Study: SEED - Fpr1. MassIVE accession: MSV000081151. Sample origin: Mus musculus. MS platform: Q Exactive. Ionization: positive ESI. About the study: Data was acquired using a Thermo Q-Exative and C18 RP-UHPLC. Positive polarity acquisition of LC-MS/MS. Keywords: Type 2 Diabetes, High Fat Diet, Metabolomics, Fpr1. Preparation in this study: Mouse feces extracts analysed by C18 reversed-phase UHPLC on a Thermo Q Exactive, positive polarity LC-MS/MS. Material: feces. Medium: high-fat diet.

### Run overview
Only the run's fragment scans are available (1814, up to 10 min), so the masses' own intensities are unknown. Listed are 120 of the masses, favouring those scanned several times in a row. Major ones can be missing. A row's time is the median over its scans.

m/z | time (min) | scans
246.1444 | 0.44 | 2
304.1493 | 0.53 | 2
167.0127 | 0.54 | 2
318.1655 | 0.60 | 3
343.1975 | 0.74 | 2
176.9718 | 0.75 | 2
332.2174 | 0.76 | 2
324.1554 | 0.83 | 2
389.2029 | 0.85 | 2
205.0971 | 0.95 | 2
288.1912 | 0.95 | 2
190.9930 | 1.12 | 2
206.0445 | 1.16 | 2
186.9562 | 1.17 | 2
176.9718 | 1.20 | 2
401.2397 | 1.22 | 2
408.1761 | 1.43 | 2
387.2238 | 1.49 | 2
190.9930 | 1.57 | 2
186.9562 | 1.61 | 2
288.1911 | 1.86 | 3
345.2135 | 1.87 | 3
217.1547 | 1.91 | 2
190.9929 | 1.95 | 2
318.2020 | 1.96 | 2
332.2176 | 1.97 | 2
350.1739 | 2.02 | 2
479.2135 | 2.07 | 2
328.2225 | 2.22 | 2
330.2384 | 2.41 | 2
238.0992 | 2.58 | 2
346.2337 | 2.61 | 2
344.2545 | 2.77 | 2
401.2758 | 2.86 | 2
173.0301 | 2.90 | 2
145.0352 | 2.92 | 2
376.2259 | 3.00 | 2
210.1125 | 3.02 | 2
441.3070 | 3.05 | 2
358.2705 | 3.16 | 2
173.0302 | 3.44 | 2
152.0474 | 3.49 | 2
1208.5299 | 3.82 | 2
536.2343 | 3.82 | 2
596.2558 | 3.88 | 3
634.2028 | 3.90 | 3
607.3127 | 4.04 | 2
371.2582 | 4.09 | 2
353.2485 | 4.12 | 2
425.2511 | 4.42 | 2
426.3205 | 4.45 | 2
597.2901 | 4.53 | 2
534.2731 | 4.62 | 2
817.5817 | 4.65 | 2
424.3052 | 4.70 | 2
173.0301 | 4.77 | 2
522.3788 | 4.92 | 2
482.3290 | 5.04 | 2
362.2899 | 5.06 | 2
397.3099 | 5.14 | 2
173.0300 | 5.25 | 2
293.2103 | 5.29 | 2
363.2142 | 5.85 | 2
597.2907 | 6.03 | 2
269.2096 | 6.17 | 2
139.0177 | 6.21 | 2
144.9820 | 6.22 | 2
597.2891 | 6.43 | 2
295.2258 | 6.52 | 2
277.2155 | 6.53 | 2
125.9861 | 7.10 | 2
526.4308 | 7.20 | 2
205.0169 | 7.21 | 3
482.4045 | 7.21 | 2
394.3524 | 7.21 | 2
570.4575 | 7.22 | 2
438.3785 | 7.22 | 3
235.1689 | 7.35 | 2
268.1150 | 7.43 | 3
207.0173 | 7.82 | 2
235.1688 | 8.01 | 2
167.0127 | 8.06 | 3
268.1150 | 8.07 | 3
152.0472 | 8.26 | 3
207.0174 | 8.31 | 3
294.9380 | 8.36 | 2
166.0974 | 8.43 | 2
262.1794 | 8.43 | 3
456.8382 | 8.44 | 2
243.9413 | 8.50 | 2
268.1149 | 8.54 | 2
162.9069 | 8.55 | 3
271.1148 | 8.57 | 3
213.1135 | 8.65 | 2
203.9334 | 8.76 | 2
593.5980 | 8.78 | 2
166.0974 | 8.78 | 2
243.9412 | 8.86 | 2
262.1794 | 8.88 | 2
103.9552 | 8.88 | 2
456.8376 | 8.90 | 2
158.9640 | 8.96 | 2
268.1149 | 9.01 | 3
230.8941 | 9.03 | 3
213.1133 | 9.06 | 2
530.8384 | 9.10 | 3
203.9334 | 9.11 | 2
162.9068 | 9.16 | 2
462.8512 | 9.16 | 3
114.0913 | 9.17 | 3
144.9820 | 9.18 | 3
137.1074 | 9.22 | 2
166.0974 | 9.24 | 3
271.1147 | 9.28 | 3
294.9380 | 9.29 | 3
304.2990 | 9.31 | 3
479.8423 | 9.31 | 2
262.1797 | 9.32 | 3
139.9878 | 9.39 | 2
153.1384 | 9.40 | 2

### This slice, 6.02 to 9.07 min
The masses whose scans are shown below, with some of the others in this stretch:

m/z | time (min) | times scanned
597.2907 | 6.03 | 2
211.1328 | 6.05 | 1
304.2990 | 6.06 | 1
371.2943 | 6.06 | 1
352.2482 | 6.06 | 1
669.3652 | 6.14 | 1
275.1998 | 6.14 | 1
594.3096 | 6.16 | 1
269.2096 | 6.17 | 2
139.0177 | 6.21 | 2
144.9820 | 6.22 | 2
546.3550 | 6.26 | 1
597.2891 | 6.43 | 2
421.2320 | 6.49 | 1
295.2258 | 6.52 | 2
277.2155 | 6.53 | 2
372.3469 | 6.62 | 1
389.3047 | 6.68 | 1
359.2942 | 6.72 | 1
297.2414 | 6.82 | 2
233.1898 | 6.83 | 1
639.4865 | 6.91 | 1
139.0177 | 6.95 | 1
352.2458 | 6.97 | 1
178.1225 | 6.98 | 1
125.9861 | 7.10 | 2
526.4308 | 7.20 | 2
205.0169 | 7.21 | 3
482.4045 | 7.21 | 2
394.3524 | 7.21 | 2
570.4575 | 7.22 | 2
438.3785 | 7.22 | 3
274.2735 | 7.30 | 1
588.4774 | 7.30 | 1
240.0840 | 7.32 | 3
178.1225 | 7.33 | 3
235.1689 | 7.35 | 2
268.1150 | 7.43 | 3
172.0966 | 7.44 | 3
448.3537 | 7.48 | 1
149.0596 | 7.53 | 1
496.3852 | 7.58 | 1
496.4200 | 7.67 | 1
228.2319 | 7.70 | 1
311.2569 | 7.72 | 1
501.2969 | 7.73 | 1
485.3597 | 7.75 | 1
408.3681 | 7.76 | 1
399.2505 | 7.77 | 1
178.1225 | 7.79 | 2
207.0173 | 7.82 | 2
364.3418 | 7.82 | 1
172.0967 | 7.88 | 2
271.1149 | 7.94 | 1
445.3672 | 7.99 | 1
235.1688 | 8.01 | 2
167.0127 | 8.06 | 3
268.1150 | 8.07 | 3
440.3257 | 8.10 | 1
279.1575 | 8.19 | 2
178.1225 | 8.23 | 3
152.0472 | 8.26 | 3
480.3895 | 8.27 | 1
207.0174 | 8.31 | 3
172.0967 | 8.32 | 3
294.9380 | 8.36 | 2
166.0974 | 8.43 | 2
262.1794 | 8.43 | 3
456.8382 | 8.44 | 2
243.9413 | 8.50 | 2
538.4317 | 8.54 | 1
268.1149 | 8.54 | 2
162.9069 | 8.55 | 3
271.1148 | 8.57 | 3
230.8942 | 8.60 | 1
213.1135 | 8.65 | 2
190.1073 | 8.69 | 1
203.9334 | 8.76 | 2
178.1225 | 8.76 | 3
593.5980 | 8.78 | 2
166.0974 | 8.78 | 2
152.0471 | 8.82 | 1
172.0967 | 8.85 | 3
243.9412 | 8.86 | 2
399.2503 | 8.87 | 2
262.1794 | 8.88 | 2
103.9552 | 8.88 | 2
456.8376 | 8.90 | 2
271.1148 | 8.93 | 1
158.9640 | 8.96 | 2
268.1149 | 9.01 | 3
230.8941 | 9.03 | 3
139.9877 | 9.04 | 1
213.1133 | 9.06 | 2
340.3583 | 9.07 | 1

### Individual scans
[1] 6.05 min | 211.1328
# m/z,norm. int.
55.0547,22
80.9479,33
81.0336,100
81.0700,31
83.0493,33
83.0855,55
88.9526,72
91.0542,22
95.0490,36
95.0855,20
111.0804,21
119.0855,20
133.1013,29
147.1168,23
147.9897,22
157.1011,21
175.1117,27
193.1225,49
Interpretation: Fragment formulas: 193.1225 C12H17O2+, 95.0490 C6H7O+, 83.0855 C6H11+, 83.0493 C5H7O+, 81.0700 C6H9+, 81.0336 C5H5O+. Likely formula C12H18O3 ([M+H]+, ion C12H19O3+).
Ranked candidates for C12H18O3 [M+H]+:
2-furan-octanoic acid, O=C(O)CCCCCCCc1ccco1 (0.24)
something else (0.76)

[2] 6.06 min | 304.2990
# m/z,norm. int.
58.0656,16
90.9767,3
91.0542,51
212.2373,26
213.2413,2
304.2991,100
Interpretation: Fragment formulas: 212.2373 C14H30N+, 91.0542 C7H7+, 58.0656 C3H8N+. Benzododecinium, CCCCCCCCCCCC[N+](C)(C)Cc1ccccc1 or a close isomer (C21H38N, [M]+). Class: Benzene and substituted derivatives.

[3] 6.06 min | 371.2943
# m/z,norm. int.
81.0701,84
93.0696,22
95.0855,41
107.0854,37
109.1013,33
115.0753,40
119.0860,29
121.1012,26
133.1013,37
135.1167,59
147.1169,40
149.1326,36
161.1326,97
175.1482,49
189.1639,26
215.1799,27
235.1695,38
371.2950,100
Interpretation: Peaks explained: 175.1482 C13H19+, 161.1326 C12H17+, 135.1167 C10H15+, 81.0701 C6H9+. The ion is C25H39O2+. Class: Steroids and steroid derivatives.

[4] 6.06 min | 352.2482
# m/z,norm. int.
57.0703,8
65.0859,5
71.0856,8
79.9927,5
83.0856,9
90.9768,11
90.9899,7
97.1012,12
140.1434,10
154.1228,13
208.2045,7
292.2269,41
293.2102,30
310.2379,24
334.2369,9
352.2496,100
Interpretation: Fragments: 293.2102 C18H29O3+, 292.2269 C18H30NO2+. Best ion formula, uncertain: C20H34NO4+.

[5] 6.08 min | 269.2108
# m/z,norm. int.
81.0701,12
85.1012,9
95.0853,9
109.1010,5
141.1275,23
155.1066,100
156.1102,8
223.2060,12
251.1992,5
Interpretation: Fragments: 223.2060 C15H27O+, 155.1066 C9H15O2+, 141.1275 C9H17O+, 81.0701 C6H9+. The ion is C16H29O3+.

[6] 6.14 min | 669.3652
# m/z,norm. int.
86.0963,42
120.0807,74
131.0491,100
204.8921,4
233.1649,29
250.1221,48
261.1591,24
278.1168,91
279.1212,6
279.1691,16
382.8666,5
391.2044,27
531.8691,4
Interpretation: Low-mass fragments fit 120.0807 C8H10N+, 86.0963 C5H12N+. Commonly read as 120.0807 (phenylalanine immonium), 86.0963 (leucine or isoleucine immonium), though other structures fit. No confident formula. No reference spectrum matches.

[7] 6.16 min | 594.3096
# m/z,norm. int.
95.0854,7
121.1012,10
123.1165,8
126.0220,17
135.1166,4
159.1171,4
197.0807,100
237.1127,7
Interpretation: Assigned product ions: 197.0807 C10H13O4+, 126.0220 C2H8NO3S+, 123.1165 C9H15+, 121.1012 C9H13+. Best ion formula, uncertain: C31H48NO8S+.

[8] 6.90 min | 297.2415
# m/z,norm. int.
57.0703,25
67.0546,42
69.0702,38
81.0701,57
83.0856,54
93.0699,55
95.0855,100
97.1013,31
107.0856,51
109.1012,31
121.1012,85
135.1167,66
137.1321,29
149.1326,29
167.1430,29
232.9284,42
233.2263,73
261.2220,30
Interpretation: Peaks explained: 233.2263 C17H29+, 135.1167 C10H15+, 121.1012 C9H13+, 95.0855 C7H11+, 93.0699 C7H9+, 81.0701 C6H9+. The ion is C18H33O3+.

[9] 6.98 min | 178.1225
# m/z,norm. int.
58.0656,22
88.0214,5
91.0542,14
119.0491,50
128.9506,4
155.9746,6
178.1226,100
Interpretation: Fragment formulas: 119.0491 C8H7O+, 91.0542 C7H7+, 58.0656 C3H8N+. The ion is C11H16NO+.
Ranked candidates for C11H16NO [M]+:
(3-formylphenyl)methyl-trimethylazanium, C[N+](C)(C)Cc1cccc(C=O)c1 (0.34)
(2-formylphenyl)methyl-trimethylazanium, C[N+](C)(C)Cc1ccccc1C=O (0.27)
trimethyl(phenacyl)azanium, C[N+](C)(C)CC(=O)c1ccccc1 (0.16)
(4-formylphenyl)methyl-trimethylazanium, C[N+](C)(C)Cc1ccc(C=O)cc1 (0.04)
something else (0.19)

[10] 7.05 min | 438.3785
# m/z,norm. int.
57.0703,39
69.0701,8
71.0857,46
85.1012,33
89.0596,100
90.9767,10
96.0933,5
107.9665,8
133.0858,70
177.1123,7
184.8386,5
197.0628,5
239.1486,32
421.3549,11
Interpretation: Likely formula C23H48O6 ([M+NH4]+, ion C23H52NO6+). Class: Organooxygen compounds.

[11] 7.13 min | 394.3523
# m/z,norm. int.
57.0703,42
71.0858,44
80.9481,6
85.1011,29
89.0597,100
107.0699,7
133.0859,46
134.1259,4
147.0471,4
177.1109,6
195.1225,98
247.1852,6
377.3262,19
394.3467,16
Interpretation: Peaks explained: 195.1225 C8H19O5+, 71.0858 C5H11+. Likely formula C21H44O5 ([M+NH4]+, ion C21H48NO5+). Class: Organooxygen compounds.

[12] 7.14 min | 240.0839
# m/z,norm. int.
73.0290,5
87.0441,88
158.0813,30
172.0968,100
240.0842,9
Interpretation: The ion is C9H15NNaO5+. Another ion of the same compound would help confirm this.

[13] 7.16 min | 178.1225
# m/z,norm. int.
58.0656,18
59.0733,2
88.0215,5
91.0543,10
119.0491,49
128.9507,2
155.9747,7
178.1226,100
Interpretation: Assigned product ions: 119.0491 C8H7O+, 58.0656 C3H8N+. The ion is C11H16NO+.
Ranked candidates for C11H16NO [M]+:
(3-formylphenyl)methyl-trimethylazanium, C[N+](C)(C)Cc1cccc(C=O)c1 (0.34)
(2-formylphenyl)methyl-trimethylazanium, C[N+](C)(C)Cc1ccccc1C=O (0.27)
trimethyl(phenacyl)azanium, C[N+](C)(C)CC(=O)c1ccccc1 (0.16)
(4-formylphenyl)methyl-trimethylazanium, C[N+](C)(C)Cc1ccc(C=O)cc1 (0.04)
something else (0.19)

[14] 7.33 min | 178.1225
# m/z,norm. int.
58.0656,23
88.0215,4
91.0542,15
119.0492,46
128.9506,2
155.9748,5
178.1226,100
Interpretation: Assigned ions: 119.0492 C8H7O+, 91.0542 C7H7+, 58.0656 C3H8N+. The ion is C11H16NO+. Class: Benzene and substituted derivatives.
Ranked candidates for C11H16NO [M]+:
(3-formylphenyl)methyl-trimethylazanium, C[N+](C)(C)Cc1cccc(C=O)c1 (0.34)
(2-formylphenyl)methyl-trimethylazanium, C[N+](C)(C)Cc1ccccc1C=O (0.27)
trimethyl(phenacyl)azanium, C[N+](C)(C)CC(=O)c1ccccc1 (0.16)
(4-formylphenyl)methyl-trimethylazanium, C[N+](C)(C)Cc1ccc(C=O)cc1 (0.04)
something else (0.19)

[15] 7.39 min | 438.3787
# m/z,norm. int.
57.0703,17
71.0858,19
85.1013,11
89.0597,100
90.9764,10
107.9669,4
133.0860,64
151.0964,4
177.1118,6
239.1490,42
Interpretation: Peaks explained: 239.1490 C10H23O6+, 85.1013 C6H13+, 71.0858 C5H11+, 57.0703 C4H9+. Likely formula C23H48O6 ([M+NH4]+, ion C23H52NO6+). Class: Organooxygen compounds.

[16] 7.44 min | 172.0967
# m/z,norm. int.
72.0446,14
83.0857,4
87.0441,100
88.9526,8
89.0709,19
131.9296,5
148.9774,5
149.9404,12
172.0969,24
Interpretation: Assigned product ions: 87.0441 C4H7O2+, 83.0857 C6H11+, 72.0446 C3H6NO+. The ion is C8H14NO3+.

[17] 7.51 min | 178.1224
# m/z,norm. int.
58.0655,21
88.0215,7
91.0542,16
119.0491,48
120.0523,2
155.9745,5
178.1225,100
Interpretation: Assigned ions: 119.0491 C8H7O+, 91.0542 C7H7+, 58.0655 C3H8N+. The ion is C11H16NO+. Class: Benzene and substituted derivatives.
Ranked candidates for C11H16NO [M]+:
(3-formylphenyl)methyl-trimethylazanium, C[N+](C)(C)Cc1cccc(C=O)c1 (0.34)
(2-formylphenyl)methyl-trimethylazanium, C[N+](C)(C)Cc1ccccc1C=O (0.27)
trimethyl(phenacyl)azanium, C[N+](C)(C)CC(=O)c1ccccc1 (0.16)
(4-formylphenyl)methyl-trimethylazanium, C[N+](C)(C)Cc1ccc(C=O)cc1 (0.04)
something else (0.19)

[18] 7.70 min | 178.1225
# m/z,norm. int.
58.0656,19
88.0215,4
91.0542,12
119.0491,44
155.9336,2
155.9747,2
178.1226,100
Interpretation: Peaks explained: 119.0491 C8H7O+, 91.0542 C7H7+, 58.0656 C3H8N+. The ion is C11H16NO+. Class: Benzene and substituted derivatives.
Ranked candidates for C11H16NO [M]+:
(3-formylphenyl)methyl-trimethylazanium, C[N+](C)(C)Cc1cccc(C=O)c1 (0.34)
(2-formylphenyl)methyl-trimethylazanium, C[N+](C)(C)Cc1ccccc1C=O (0.27)
trimethyl(phenacyl)azanium, C[N+](C)(C)CC(=O)c1ccccc1 (0.16)
(4-formylphenyl)methyl-trimethylazanium, C[N+](C)(C)Cc1ccc(C=O)cc1 (0.04)
something else (0.19)

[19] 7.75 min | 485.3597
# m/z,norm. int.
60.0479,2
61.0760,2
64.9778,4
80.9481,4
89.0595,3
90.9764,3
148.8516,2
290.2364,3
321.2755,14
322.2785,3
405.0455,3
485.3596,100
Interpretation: Low-mass fragments fit 89.0595 C4H9O2+, 61.0760 C2H9N2+. Commonly read as 89.0595 (polyethylene glycol unit), though other structures fit. No confident formula. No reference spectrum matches.

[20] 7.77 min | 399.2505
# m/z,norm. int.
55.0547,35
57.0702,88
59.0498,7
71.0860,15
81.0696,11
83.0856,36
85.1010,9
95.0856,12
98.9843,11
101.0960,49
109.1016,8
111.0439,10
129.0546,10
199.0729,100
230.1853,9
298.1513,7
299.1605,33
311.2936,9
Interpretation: Peaks explained: 299.1605 C12H28O6P+, 199.0729 C6H16O5P+, 101.0960 C6H13O+, 83.0856 C6H11+, 57.0702 C4H9+, 55.0547 C4H7+. Best structure, with high confidence: Tri(butoxyethyl)phosphate, CCCCOCCOP(=O)(OCCOCCCC)OCCOCCCC (C18H39O7P, [M+H]+).
Ranked candidates for C18H39O7P [M+H]+:
Tri(butoxyethyl)phosphate, CCCCOCCOP(=O)(OCCOCCCC)OCCOCCCC (0.94)
something else (0.06)

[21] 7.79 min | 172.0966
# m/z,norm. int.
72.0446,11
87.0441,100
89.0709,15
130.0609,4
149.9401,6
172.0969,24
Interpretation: Fragments: 87.0441 C4H7O2+, 72.0446 C3H6NO+. The ion is C8H14NO3+.

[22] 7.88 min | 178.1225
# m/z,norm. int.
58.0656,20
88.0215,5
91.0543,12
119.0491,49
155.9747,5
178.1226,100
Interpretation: Assigned ions: 119.0491 C8H7O+, 58.0656 C3H8N+. The ion is C11H16NO+. Class: Benzene and substituted derivatives.
Ranked candidates for C11H16NO [M]+:
(3-formylphenyl)methyl-trimethylazanium, C[N+](C)(C)Cc1cccc(C=O)c1 (0.34)
(2-formylphenyl)methyl-trimethylazanium, C[N+](C)(C)Cc1ccccc1C=O (0.27)
trimethyl(phenacyl)azanium, C[N+](C)(C)CC(=O)c1ccccc1 (0.16)
(4-formylphenyl)methyl-trimethylazanium, C[N+](C)(C)Cc1ccc(C=O)cc1 (0.04)
something else (0.19)

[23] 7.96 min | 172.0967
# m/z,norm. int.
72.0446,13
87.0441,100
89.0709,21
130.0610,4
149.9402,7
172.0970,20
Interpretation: Assigned product ions: 87.0441 C4H7O2+, 72.0446 C3H6NO+. The ion is C8H14NO3+.

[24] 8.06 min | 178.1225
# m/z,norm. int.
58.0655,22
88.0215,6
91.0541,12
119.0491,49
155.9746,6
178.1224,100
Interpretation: Assigned ions: 119.0491 C8H7O+, 91.0541 C7H7+, 58.0655 C3H8N+. The ion is C11H16NO+. Class: Benzene and substituted derivatives.
Ranked candidates for C11H16NO [M]+:
(3-formylphenyl)methyl-trimethylazanium, C[N+](C)(C)Cc1cccc(C=O)c1 (0.34)
(2-formylphenyl)methyl-trimethylazanium, C[N+](C)(C)Cc1ccccc1C=O (0.27)
trimethyl(phenacyl)azanium, C[N+](C)(C)CC(=O)c1ccccc1 (0.16)
(4-formylphenyl)methyl-trimethylazanium, C[N+](C)(C)Cc1ccc(C=O)cc1 (0.04)
something else (0.19)

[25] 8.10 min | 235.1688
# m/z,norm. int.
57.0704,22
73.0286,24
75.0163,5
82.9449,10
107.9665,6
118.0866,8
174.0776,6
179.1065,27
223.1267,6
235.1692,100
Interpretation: Fragments: 179.1065 C11H15O2+, 73.0286 C3H5O2+, 57.0704 C4H9+. Likely formula C15H22O2 ([M+H]+, ion C15H23O2+).
Ranked candidates for C15H22O2 [M+H]+:
3,5-Ditert-butyl-4-hydroxybenzaldehyde, CC(C)(C)c1cc(C=O)cc(C(C)(C)C)c1O (0.46)
3,5-Di-tert-butylsalicylaldehyde, CC(C)(C)c1cc(C=O)c(O)c(C(C)(C)C)c1 (0.09)
6-tert-butyl-2,2-dimethyl-3,4-dihydrochromen-7-ol, CC1(C)CCc2cc(C(C)(C)C)c(O)cc2O1 (0.04)
something else (0.41)

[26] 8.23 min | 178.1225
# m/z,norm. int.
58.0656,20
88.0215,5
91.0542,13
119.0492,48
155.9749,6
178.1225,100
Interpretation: Assigned product ions: 119.0492 C8H7O+, 91.0542 C7H7+, 58.0656 C3H8N+. The ion is C11H16NO+. Class: Benzene and substituted derivatives.
Ranked candidates for C11H16NO [M]+:
(3-formylphenyl)methyl-trimethylazanium, C[N+](C)(C)Cc1cccc(C=O)c1 (0.34)
(2-formylphenyl)methyl-trimethylazanium, C[N+](C)(C)Cc1ccccc1C=O (0.27)
trimethyl(phenacyl)azanium, C[N+](C)(C)CC(=O)c1ccccc1 (0.16)
(4-formylphenyl)methyl-trimethylazanium, C[N+](C)(C)Cc1ccc(C=O)cc1 (0.04)
something else (0.19)

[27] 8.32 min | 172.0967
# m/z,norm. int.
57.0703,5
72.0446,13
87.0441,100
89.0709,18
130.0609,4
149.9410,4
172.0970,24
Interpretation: Fragment formulas: 87.0441 C4H7O2+, 72.0446 C3H6NO+, 57.0703 C4H9+. The ion is C8H14NO3+.

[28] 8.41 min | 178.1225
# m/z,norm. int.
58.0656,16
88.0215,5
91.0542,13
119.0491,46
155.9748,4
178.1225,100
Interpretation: Peaks explained: 119.0491 C8H7O+, 91.0542 C7H7+, 58.0656 C3H8N+. The ion is C11H16NO+. Class: Benzene and substituted derivatives.
Ranked candidates for C11H16NO [M]+:
(3-formylphenyl)methyl-trimethylazanium, C[N+](C)(C)Cc1cccc(C=O)c1 (0.34)
(2-formylphenyl)methyl-trimethylazanium, C[N+](C)(C)Cc1ccccc1C=O (0.27)
trimethyl(phenacyl)azanium, C[N+](C)(C)CC(=O)c1ccccc1 (0.16)
(4-formylphenyl)methyl-trimethylazanium, C[N+](C)(C)Cc1ccc(C=O)cc1 (0.04)
something else (0.19)

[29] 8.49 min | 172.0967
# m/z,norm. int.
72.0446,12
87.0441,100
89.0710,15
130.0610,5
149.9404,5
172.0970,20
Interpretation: The ion is C8H14NO3+.

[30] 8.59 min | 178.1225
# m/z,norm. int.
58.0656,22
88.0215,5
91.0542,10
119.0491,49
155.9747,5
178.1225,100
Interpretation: Fragment formulas: 119.0491 C8H7O+, 58.0656 C3H8N+. The ion is C11H16NO+.
Ranked candidates for C11H16NO [M]+:
(3-formylphenyl)methyl-trimethylazanium, C[N+](C)(C)Cc1cccc(C=O)c1 (0.34)
(2-formylphenyl)methyl-trimethylazanium, C[N+](C)(C)Cc1ccccc1C=O (0.27)
trimethyl(phenacyl)azanium, C[N+](C)(C)CC(=O)c1ccccc1 (0.16)
(4-formylphenyl)methyl-trimethylazanium, C[N+](C)(C)Cc1ccc(C=O)cc1 (0.04)
something else (0.19)

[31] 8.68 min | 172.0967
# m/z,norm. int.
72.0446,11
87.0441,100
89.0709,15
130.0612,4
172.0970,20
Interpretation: Assigned product ions: 87.0441 C4H7O2+, 72.0446 C3H6NO+. The ion is C8H14NO3+.

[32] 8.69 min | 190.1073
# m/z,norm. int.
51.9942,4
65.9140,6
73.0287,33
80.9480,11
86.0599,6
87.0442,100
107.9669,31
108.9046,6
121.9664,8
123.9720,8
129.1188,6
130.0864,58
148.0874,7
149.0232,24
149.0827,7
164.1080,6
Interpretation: Peaks explained: 130.0864 C6H12NO2+, 87.0442 C4H7O2+, 73.0287 C3H5O2+. The ion is C8H16NO4+.

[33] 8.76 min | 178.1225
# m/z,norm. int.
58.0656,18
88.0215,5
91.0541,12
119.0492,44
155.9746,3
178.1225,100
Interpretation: Fragments: 119.0492 C8H7O+, 58.0656 C3H8N+. The ion is C11H16NO+. Class: Benzene and substituted derivatives.
Ranked candidates for C11H16NO [M]+:
(3-formylphenyl)methyl-trimethylazanium, C[N+](C)(C)Cc1cccc(C=O)c1 (0.34)
(2-formylphenyl)methyl-trimethylazanium, C[N+](C)(C)Cc1ccccc1C=O (0.27)
trimethyl(phenacyl)azanium, C[N+](C)(C)CC(=O)c1ccccc1 (0.16)
(4-formylphenyl)methyl-trimethylazanium, C[N+](C)(C)Cc1ccc(C=O)cc1 (0.04)
something else (0.19)

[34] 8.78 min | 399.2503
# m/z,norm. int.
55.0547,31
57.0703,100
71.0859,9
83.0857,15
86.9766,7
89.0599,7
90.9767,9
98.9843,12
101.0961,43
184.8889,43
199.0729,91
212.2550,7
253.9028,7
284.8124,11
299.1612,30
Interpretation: Assigned product ions: 299.1612 C12H28O6P+, 199.0729 C6H16O5P+, 101.0961 C6H13O+, 83.0857 C6H11+, 57.0703 C4H9+, 55.0547 C4H7+. Best structure, with high confidence: Tri(butoxyethyl)phosphate, CCCCOCCOP(=O)(OCCOCCCC)OCCOCCCC (C18H39O7P, [M+H]+). Class: Organic phosphoric acids and derivatives.
Ranked candidates for C18H39O7P [M+H]+:
Tri(butoxyethyl)phosphate, CCCCOCCOP(=O)(OCCOCCCC)OCCOCCCC (0.93)
something else (0.07)

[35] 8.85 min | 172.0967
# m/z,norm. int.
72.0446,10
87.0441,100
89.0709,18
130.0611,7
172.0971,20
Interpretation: Assigned product ions: 87.0441 C4H7O2+, 72.0446 C3H6NO+. The ion is C8H14NO3+.

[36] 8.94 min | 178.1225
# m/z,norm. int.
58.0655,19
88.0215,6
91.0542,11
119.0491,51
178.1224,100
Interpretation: Peaks explained: 119.0491 C8H7O+, 91.0542 C7H7+, 58.0655 C3H8N+. The ion is C11H16NO+. Class: Benzene and substituted derivatives.
Ranked candidates for C11H16NO [M]+:
(3-formylphenyl)methyl-trimethylazanium, C[N+](C)(C)Cc1cccc(C=O)c1 (0.34)
(2-formylphenyl)methyl-trimethylazanium, C[N+](C)(C)Cc1ccccc1C=O (0.27)
trimethyl(phenacyl)azanium, C[N+](C)(C)CC(=O)c1ccccc1 (0.16)
(4-formylphenyl)methyl-trimethylazanium, C[N+](C)(C)Cc1ccc(C=O)cc1 (0.04)
something else (0.19)

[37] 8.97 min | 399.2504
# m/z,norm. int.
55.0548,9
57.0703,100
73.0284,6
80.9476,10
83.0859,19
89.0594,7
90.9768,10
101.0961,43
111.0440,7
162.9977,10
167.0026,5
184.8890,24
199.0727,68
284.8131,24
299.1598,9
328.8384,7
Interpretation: Fragments: 199.0727 C6H16O5P+, 101.0961 C6H13O+, 57.0703 C4H9+. Best structure, with high confidence: Tri(butoxyethyl)phosphate, CCCCOCCOP(=O)(OCCOCCCC)OCCOCCCC (C18H39O7P, [M+H]+).
Ranked candidates for C18H39O7P [M+H]+:
Tri(butoxyethyl)phosphate, CCCCOCCOP(=O)(OCCOCCCC)OCCOCCCC (0.91)
something else (0.09)

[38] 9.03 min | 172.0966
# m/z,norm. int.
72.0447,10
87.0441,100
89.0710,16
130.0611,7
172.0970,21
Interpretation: Assigned ions: 87.0441 C4H7O2+, 72.0447 C3H6NO+. The ion is C8H14NO3+.

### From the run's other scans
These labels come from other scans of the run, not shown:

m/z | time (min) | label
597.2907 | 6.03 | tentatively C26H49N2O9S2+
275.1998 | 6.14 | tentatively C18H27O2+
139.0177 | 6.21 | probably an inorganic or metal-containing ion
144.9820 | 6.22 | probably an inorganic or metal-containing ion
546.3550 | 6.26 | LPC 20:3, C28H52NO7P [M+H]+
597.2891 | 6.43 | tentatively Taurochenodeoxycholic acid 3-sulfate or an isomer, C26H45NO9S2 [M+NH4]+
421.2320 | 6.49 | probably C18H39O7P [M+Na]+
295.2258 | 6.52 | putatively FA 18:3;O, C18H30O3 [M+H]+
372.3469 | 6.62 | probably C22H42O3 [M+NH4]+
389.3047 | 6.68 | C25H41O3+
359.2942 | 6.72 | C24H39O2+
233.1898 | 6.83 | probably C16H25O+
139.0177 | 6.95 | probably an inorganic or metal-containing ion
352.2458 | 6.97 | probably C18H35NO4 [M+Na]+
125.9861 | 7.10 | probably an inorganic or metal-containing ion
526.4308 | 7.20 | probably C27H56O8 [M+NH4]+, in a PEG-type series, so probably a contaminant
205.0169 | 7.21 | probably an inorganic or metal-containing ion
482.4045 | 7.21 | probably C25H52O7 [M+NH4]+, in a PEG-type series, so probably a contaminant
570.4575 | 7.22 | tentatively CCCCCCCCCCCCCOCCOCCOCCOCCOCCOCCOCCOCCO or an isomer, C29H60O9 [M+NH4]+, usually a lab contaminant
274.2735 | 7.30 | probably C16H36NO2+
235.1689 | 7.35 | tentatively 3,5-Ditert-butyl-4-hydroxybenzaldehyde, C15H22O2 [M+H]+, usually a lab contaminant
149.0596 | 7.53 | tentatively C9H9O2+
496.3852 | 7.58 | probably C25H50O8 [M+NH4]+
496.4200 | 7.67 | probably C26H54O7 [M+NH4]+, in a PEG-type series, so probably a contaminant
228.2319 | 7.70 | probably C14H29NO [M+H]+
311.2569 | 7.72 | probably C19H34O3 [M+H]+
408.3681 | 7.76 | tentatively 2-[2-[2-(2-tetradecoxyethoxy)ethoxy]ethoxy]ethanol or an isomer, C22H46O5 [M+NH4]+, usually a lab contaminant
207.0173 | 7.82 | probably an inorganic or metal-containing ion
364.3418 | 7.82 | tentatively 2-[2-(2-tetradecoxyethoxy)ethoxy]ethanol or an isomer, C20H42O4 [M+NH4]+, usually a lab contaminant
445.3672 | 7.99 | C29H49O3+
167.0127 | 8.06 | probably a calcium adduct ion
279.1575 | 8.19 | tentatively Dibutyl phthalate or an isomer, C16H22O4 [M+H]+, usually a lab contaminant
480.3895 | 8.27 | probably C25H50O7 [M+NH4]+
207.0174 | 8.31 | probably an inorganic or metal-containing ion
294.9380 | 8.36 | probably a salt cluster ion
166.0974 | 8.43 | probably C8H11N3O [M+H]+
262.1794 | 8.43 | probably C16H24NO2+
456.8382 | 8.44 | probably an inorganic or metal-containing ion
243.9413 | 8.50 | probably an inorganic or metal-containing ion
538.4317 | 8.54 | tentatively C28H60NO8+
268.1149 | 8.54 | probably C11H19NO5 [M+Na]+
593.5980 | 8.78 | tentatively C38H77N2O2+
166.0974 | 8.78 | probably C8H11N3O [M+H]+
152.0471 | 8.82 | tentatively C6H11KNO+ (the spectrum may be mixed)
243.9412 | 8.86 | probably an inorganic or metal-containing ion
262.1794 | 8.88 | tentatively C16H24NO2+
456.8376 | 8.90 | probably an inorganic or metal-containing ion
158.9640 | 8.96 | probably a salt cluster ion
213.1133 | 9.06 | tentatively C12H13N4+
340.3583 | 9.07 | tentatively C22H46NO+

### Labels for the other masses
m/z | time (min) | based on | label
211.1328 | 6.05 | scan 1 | probably C12H18O3 [M+H]+
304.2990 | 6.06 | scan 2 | Benzododecinium or an isomer, C21H38N [M]+, usually a lab contaminant
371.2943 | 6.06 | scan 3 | C25H39O2+
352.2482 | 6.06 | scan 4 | tentatively C20H34NO4+
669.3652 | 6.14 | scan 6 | not assigned
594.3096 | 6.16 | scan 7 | tentatively C31H48NO8S+
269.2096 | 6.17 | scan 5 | C16H29O3+
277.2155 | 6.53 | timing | probably [M+H-H2O]+ of the molecule that gives 295.2258 (putatively FA 18:3;O)
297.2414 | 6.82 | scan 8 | C18H33O3+
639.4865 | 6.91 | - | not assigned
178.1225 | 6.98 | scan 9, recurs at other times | C11H16NO+ (perhaps background, or a peak's tail)
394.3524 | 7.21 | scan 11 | probably C21H44O5 [M+NH4]+, in a PEG-type series, so probably a contaminant
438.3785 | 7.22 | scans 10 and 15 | probably C23H48O6 [M+NH4]+, in a PEG-type series, so probably a contaminant
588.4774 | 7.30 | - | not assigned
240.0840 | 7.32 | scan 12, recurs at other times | probably C9H15NNaO5+ (perhaps background, or a peak's tail)
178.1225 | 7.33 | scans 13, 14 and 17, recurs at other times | C11H16NO+ (perhaps background, or a peak's tail)
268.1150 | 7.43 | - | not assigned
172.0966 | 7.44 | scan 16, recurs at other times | C8H14NO3+ (perhaps background, or a peak's tail)
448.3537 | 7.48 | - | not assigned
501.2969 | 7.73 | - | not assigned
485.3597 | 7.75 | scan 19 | not assigned
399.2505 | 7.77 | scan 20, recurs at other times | Tri(butoxyethyl)phosphate, C18H39O7P [M+H]+, usually a lab contaminant (perhaps background, or a peak's tail)
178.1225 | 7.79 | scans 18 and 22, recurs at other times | C11H16NO+ (perhaps background, or a peak's tail)
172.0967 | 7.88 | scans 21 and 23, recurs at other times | C8H14NO3+ (perhaps background, or a peak's tail)
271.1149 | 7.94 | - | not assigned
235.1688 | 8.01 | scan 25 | probably C15H22O2 [M+H]+
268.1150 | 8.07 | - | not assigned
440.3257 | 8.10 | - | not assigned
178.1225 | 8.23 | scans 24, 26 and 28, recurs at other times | C11H16NO+ (perhaps background, or a peak's tail)
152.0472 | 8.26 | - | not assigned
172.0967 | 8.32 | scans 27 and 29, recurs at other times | C8H14NO3+ (perhaps background, or a peak's tail)
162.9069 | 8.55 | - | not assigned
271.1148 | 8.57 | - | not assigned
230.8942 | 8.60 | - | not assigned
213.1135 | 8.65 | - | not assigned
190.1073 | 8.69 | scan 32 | C8H16NO4+
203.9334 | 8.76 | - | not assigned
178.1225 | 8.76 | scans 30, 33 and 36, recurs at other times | C11H16NO+ (perhaps background, or a peak's tail)
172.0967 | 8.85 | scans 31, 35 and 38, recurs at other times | C8H14NO3+ (perhaps background, or a peak's tail)
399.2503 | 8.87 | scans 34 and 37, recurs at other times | Tri(butoxyethyl)phosphate, C18H39O7P [M+H]+, usually a lab contaminant (perhaps background, or a peak's tail)
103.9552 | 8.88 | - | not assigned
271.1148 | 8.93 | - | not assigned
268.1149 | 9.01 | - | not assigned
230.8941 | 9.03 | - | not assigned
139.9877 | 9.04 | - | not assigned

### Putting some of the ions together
- At 6.52 min, 2 masses probably come from one molecule, putatively FA 18:3;O (C18H30O3): 295.2258 [M+H]+ and 277.2155 [M+H-H2O]+.